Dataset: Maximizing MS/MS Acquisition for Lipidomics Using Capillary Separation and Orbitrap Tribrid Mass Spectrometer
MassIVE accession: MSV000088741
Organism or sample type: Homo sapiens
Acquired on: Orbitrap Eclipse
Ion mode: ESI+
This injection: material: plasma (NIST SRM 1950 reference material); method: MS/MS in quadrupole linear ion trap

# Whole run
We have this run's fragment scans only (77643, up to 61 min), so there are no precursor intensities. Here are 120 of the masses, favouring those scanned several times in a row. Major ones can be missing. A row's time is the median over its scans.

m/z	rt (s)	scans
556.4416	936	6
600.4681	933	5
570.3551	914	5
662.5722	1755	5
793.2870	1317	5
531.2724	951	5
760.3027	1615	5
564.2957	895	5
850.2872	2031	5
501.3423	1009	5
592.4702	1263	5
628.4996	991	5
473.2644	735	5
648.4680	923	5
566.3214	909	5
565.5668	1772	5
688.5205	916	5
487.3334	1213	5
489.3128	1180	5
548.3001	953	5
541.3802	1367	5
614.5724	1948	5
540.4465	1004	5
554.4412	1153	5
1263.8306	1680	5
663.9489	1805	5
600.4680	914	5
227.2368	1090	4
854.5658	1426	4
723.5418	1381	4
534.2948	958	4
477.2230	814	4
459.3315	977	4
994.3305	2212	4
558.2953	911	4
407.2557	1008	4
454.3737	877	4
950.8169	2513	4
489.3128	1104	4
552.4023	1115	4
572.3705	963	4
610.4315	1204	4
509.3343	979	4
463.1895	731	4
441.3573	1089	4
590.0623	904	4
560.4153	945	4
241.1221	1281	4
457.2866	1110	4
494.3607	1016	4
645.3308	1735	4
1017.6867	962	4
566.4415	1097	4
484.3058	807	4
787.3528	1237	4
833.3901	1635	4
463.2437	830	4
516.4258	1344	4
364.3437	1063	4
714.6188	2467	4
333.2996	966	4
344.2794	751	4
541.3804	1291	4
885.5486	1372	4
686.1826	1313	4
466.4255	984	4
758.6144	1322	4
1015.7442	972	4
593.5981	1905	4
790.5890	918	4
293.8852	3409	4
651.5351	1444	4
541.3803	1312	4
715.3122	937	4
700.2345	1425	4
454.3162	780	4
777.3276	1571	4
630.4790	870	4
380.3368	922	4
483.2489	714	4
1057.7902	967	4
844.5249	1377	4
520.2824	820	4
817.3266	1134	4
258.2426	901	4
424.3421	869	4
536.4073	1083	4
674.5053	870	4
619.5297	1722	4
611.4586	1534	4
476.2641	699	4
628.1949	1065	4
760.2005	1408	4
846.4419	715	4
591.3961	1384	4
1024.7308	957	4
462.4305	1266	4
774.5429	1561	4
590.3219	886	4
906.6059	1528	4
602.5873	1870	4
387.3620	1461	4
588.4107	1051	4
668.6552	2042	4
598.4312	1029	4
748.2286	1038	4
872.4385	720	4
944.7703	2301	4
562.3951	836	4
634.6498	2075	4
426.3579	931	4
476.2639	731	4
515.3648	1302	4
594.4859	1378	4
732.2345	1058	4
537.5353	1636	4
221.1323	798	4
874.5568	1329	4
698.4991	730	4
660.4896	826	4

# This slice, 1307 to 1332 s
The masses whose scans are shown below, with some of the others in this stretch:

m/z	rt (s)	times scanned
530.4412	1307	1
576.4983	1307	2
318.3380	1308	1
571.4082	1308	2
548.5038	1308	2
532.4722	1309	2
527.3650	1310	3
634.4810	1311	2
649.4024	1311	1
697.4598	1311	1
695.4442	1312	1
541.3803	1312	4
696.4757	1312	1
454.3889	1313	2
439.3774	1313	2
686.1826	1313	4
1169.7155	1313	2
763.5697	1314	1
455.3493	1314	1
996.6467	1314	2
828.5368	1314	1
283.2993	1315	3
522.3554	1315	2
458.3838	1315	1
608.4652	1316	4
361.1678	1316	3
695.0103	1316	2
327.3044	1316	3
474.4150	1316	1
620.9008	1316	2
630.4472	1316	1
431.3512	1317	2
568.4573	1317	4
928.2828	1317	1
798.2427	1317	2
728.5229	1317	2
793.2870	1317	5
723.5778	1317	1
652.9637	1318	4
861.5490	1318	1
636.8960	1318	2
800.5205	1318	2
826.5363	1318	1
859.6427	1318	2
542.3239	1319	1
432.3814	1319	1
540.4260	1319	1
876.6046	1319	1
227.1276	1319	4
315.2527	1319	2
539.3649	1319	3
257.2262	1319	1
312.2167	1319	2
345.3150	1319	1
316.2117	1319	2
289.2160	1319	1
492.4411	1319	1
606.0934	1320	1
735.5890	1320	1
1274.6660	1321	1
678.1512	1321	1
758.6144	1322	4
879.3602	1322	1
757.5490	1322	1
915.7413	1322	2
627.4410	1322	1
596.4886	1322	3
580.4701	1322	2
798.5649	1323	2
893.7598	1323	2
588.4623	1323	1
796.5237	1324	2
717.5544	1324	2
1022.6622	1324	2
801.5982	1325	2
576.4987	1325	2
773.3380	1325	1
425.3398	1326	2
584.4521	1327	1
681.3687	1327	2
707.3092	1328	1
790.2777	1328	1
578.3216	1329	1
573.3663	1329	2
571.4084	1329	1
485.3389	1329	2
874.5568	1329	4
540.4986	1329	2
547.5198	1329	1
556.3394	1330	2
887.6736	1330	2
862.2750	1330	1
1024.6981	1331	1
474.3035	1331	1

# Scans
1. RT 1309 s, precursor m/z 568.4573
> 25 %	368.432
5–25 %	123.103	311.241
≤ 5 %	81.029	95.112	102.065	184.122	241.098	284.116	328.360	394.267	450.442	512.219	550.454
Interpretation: The ion is C33H62NO6+. This scan alone may not settle the call.

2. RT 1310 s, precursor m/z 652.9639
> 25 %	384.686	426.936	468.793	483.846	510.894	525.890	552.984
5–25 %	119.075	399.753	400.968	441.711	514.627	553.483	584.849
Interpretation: Likely inorganic or metal-containing ion. (p = 0.65)

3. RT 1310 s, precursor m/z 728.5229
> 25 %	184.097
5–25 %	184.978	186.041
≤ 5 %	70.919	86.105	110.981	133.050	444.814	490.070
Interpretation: A weak lead: PC 32:3, C40H74NO8P, [M+H]+. (p = 0.69).
Peaks: 184.097 = C9H14NO3+

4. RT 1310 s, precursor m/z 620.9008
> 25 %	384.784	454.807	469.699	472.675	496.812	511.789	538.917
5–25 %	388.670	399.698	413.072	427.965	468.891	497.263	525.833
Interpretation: Likely inorganic or metal-containing ion. (p = 0.65)

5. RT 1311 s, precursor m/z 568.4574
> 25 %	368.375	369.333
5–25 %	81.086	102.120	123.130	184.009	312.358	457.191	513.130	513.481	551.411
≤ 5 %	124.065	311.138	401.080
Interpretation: The ion is C33H62NO6+. This scan alone may not settle the call.

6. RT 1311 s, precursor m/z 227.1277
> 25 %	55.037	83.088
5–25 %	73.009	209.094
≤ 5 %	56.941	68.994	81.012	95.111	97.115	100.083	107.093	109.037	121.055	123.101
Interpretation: The ion is C12H19O4+. This scan alone may not settle the call. Much of the strong signal is not assigned to this ion.

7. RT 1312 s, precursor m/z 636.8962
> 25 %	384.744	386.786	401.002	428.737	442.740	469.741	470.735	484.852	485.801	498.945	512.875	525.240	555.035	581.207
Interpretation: Likely inorganic or metal-containing ion. (p = 0.65)

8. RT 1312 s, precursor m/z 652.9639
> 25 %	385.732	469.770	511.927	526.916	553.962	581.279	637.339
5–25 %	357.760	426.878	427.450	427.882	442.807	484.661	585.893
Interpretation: Likely inorganic or metal-containing ion. (p = 0.65)

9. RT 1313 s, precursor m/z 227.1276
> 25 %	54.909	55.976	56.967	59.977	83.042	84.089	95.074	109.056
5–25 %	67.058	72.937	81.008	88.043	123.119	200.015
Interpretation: The ion is C12H19O4+. This scan alone may not settle the call. Much of the strong signal is not assigned to this ion.

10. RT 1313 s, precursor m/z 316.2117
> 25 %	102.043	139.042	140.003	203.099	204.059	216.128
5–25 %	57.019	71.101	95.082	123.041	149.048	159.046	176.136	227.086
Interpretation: Tentative composition C16H30NO5+. Much of the strong signal is not assigned to this ion.

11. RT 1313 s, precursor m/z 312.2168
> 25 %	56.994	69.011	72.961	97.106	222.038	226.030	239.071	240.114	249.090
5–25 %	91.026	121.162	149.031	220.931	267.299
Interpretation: Formula: undetermined. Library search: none.

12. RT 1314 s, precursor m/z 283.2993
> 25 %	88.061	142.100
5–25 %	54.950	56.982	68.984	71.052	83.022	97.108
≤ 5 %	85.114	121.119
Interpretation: The ion is C19H39O+. This scan alone may not settle the call. Much of the strong signal is not assigned to this ion.

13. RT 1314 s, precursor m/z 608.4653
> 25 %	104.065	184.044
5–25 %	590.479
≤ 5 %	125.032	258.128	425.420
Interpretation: Tentative composition C32H67NO7P+.

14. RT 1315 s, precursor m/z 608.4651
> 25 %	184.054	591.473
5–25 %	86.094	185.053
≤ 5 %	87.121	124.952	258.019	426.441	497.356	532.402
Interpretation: Tentative composition C32H67NO7P+. This scan alone may not settle the call. Much of the strong signal is not assigned to this ion.

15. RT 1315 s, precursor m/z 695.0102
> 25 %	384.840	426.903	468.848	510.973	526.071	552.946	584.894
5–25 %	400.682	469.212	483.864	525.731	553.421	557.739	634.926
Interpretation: Likely inorganic or metal-containing ion. (p = 0.65)

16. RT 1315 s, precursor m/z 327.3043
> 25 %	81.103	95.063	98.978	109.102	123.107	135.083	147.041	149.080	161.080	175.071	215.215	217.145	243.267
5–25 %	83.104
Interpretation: Tentative composition C24H39+. This scan alone may not settle the call. Much of the strong signal is not assigned to this ion.

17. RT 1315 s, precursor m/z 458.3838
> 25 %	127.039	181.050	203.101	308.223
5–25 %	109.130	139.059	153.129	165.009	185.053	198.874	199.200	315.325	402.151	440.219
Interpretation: Tentative composition C26H52NO5+.

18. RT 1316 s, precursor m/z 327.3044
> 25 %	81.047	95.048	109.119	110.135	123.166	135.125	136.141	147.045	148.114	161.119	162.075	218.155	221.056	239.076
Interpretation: Tentative composition C24H39+. This scan alone may not settle the call. Much of the strong signal is not assigned to this ion.

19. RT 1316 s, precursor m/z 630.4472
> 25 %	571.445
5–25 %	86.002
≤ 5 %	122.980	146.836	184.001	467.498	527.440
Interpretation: A weak lead: PC O-24:0, C32H66NO7P, [M+Na]+. This ion alone may not settle the call. (p = 0.68).
Peaks: 571.445 = C31H65NaO5P+ (loss of CHNO2)

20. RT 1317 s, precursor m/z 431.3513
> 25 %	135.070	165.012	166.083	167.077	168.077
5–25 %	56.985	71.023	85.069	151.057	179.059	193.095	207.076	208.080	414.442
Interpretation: Tentative composition C28H47O3+. This scan alone may not settle the call. Much of the strong signal is not assigned to this ion.

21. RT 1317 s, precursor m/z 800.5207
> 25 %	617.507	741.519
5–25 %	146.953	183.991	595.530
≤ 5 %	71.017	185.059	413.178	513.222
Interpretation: Ion C44H76NNaO8P+, likely [M+Na]+ of C44H76NO8P; structure open. This scan alone may not settle the call. (p = 0.81).
Peaks: 741.519 = C43H75NaO6P+ (loss of CHNO2)

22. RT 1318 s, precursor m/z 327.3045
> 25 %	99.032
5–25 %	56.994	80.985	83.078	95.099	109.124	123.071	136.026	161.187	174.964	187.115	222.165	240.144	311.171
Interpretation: Tentative composition C24H39+. This scan alone may not settle the call. Much of the strong signal is not assigned to this ion.

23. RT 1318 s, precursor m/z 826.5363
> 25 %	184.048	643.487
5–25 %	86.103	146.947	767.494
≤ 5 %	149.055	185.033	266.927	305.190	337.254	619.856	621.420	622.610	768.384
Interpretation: Tentative composition C46H78NNaO8P+. This scan alone may not settle the call.

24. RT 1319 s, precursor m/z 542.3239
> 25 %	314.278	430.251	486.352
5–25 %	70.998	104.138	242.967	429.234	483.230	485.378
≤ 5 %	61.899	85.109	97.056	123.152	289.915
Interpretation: Tentative composition C26H50NNaO7P+. This ion alone may not settle the call.

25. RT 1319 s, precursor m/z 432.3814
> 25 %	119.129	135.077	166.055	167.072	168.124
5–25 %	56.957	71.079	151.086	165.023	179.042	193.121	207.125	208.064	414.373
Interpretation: Formula: undetermined. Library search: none.

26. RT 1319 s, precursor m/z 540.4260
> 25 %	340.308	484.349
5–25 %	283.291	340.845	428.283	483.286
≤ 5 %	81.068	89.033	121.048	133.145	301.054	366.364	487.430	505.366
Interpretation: The ion is C31H58NO6+. This scan alone may not settle the call.

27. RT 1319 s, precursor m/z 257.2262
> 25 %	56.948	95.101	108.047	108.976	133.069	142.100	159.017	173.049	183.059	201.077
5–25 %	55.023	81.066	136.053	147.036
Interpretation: Formula: undetermined. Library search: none.

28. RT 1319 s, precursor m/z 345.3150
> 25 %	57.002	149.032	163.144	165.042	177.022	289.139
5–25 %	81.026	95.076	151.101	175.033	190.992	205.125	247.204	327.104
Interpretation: Formula: undetermined. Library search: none.

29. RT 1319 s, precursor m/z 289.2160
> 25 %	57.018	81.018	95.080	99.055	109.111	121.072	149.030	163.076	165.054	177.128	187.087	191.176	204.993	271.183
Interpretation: Formula: undetermined. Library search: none.

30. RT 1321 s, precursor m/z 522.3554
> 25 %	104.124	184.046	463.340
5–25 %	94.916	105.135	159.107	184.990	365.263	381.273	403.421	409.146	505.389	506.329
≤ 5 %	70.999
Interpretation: The ion is C26H53NO7P+. This scan alone may not settle the call.

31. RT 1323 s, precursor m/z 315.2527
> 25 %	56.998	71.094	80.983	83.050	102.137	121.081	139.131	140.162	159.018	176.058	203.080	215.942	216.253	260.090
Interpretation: The ion is C18H35O4+. This scan alone may not settle the call. Much of the strong signal is not assigned to this ion.

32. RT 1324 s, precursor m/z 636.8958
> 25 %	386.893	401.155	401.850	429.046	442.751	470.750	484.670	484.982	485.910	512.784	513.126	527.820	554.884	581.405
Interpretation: Likely inorganic or metal-containing ion. (p = 0.65)

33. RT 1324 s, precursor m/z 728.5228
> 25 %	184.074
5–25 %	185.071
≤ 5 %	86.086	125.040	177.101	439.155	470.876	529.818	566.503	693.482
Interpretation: Level 3: PC 32:3 | C40H74NO8P | [M+H]+. Sum composition; the individual chains are not resolved.

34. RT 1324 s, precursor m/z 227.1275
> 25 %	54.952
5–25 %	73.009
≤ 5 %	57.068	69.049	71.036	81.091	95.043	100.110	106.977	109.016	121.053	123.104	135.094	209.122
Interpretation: The ion is C12H19O4+. This scan alone may not settle the call. Much of the strong signal is not assigned to this ion.

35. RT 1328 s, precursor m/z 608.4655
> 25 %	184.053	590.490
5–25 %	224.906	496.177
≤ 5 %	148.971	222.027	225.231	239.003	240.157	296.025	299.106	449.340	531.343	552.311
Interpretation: Appears at about the same time as scan 19, and the two masses fit one molecule, C32H66NO7P, as [M+Na]+ there and [M+H]+ here. That would make the ion C32H67NO7P+.

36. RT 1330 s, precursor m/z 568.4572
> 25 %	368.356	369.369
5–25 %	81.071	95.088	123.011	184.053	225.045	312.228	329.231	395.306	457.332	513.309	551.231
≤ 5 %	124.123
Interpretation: Tentative composition C33H62NO6+.

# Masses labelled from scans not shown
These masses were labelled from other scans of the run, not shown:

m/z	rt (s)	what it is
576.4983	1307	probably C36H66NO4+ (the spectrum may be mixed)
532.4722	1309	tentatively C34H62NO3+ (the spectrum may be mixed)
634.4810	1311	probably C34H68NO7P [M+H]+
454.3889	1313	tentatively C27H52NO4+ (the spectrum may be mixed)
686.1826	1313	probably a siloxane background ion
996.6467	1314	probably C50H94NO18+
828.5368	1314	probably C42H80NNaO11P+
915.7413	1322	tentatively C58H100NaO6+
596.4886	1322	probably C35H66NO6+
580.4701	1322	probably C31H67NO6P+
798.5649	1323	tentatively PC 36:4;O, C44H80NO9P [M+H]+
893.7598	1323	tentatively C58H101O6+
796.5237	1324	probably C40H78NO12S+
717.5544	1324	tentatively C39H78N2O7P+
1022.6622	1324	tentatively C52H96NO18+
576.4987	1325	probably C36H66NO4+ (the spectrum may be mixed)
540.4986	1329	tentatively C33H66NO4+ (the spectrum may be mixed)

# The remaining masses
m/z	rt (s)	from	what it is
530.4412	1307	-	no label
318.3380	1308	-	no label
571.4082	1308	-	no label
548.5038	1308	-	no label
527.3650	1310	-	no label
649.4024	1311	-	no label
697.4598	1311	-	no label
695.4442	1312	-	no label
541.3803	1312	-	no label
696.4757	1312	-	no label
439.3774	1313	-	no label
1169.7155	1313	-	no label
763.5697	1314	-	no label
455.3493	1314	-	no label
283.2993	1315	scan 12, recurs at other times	probably C19H39O+ (the spectrum may be mixed) (perhaps background, or a peak's tail)
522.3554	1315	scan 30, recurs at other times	probably C26H53NO7P+ (perhaps background, or a peak's tail)
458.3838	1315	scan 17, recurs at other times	tentatively C26H52NO5+ (perhaps background, or a peak's tail)
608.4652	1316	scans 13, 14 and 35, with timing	probably [M+H]+ of the molecule that gives 630.4472 (tentatively PC O-24:0)
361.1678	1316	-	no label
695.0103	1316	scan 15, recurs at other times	probably an inorganic or metal-containing ion (perhaps background, or a peak's tail)
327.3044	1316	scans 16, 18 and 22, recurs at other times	tentatively C24H39+ (the spectrum may be mixed) (perhaps background, or a peak's tail)
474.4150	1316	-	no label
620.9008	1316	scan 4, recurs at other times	probably an inorganic or metal-containing ion (perhaps background, or a peak's tail)
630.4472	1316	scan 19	tentatively PC O-24:0, C32H66NO7P [M+Na]+
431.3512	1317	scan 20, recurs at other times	tentatively C28H47O3+ (the spectrum may be mixed) (perhaps background, or a peak's tail)
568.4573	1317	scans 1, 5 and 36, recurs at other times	probably C33H62NO6+ (perhaps background, or a peak's tail)
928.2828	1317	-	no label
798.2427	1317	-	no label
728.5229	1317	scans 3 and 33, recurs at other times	PC 32:3, C40H74NO8P [M+H]+ (perhaps background, or a peak's tail)
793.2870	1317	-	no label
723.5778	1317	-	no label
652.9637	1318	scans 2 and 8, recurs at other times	probably an inorganic or metal-containing ion (perhaps background, or a peak's tail)
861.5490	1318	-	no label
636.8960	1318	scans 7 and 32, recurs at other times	probably an inorganic or metal-containing ion (perhaps background, or a peak's tail)
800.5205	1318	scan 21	probably C44H76NO8P [M+Na]+
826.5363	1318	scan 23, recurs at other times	tentatively C46H78NNaO8P+ (perhaps background, or a peak's tail)
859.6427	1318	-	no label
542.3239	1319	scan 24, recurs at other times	tentatively C26H50NNaO7P+ (perhaps background, or a peak's tail)
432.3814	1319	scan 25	no label
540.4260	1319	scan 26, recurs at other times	probably C31H58NO6+ (perhaps background, or a peak's tail)
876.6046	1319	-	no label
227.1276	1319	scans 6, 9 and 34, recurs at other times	probably C12H19O4+ (the spectrum may be mixed) (perhaps background, or a peak's tail)
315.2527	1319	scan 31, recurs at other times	probably C18H35O4+ (the spectrum may be mixed) (perhaps background, or a peak's tail)
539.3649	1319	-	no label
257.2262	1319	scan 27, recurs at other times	no label (perhaps background, or a peak's tail)
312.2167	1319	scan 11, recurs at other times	no label (perhaps background, or a peak's tail)
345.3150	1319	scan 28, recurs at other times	no label (perhaps background, or a peak's tail)
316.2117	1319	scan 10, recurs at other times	tentatively C16H30NO5+ (the spectrum may be mixed) (perhaps background, or a peak's tail)
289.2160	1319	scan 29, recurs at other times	no label (perhaps background, or a peak's tail)
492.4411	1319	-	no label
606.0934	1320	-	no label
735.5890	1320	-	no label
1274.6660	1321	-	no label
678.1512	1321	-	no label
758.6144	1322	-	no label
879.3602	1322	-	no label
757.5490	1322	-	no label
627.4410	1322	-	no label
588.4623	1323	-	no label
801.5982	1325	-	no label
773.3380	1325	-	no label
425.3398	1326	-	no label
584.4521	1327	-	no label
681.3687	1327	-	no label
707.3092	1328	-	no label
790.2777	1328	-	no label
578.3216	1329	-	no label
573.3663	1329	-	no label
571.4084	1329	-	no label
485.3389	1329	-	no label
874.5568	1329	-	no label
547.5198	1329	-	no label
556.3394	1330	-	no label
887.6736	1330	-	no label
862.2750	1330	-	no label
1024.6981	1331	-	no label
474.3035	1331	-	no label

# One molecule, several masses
- At 1316 s, 2 masses probably come from one molecule, tentatively PC O-24:0 (C32H66NO7P): 630.4472 [M+Na]+ and 608.4652 [M+H]+.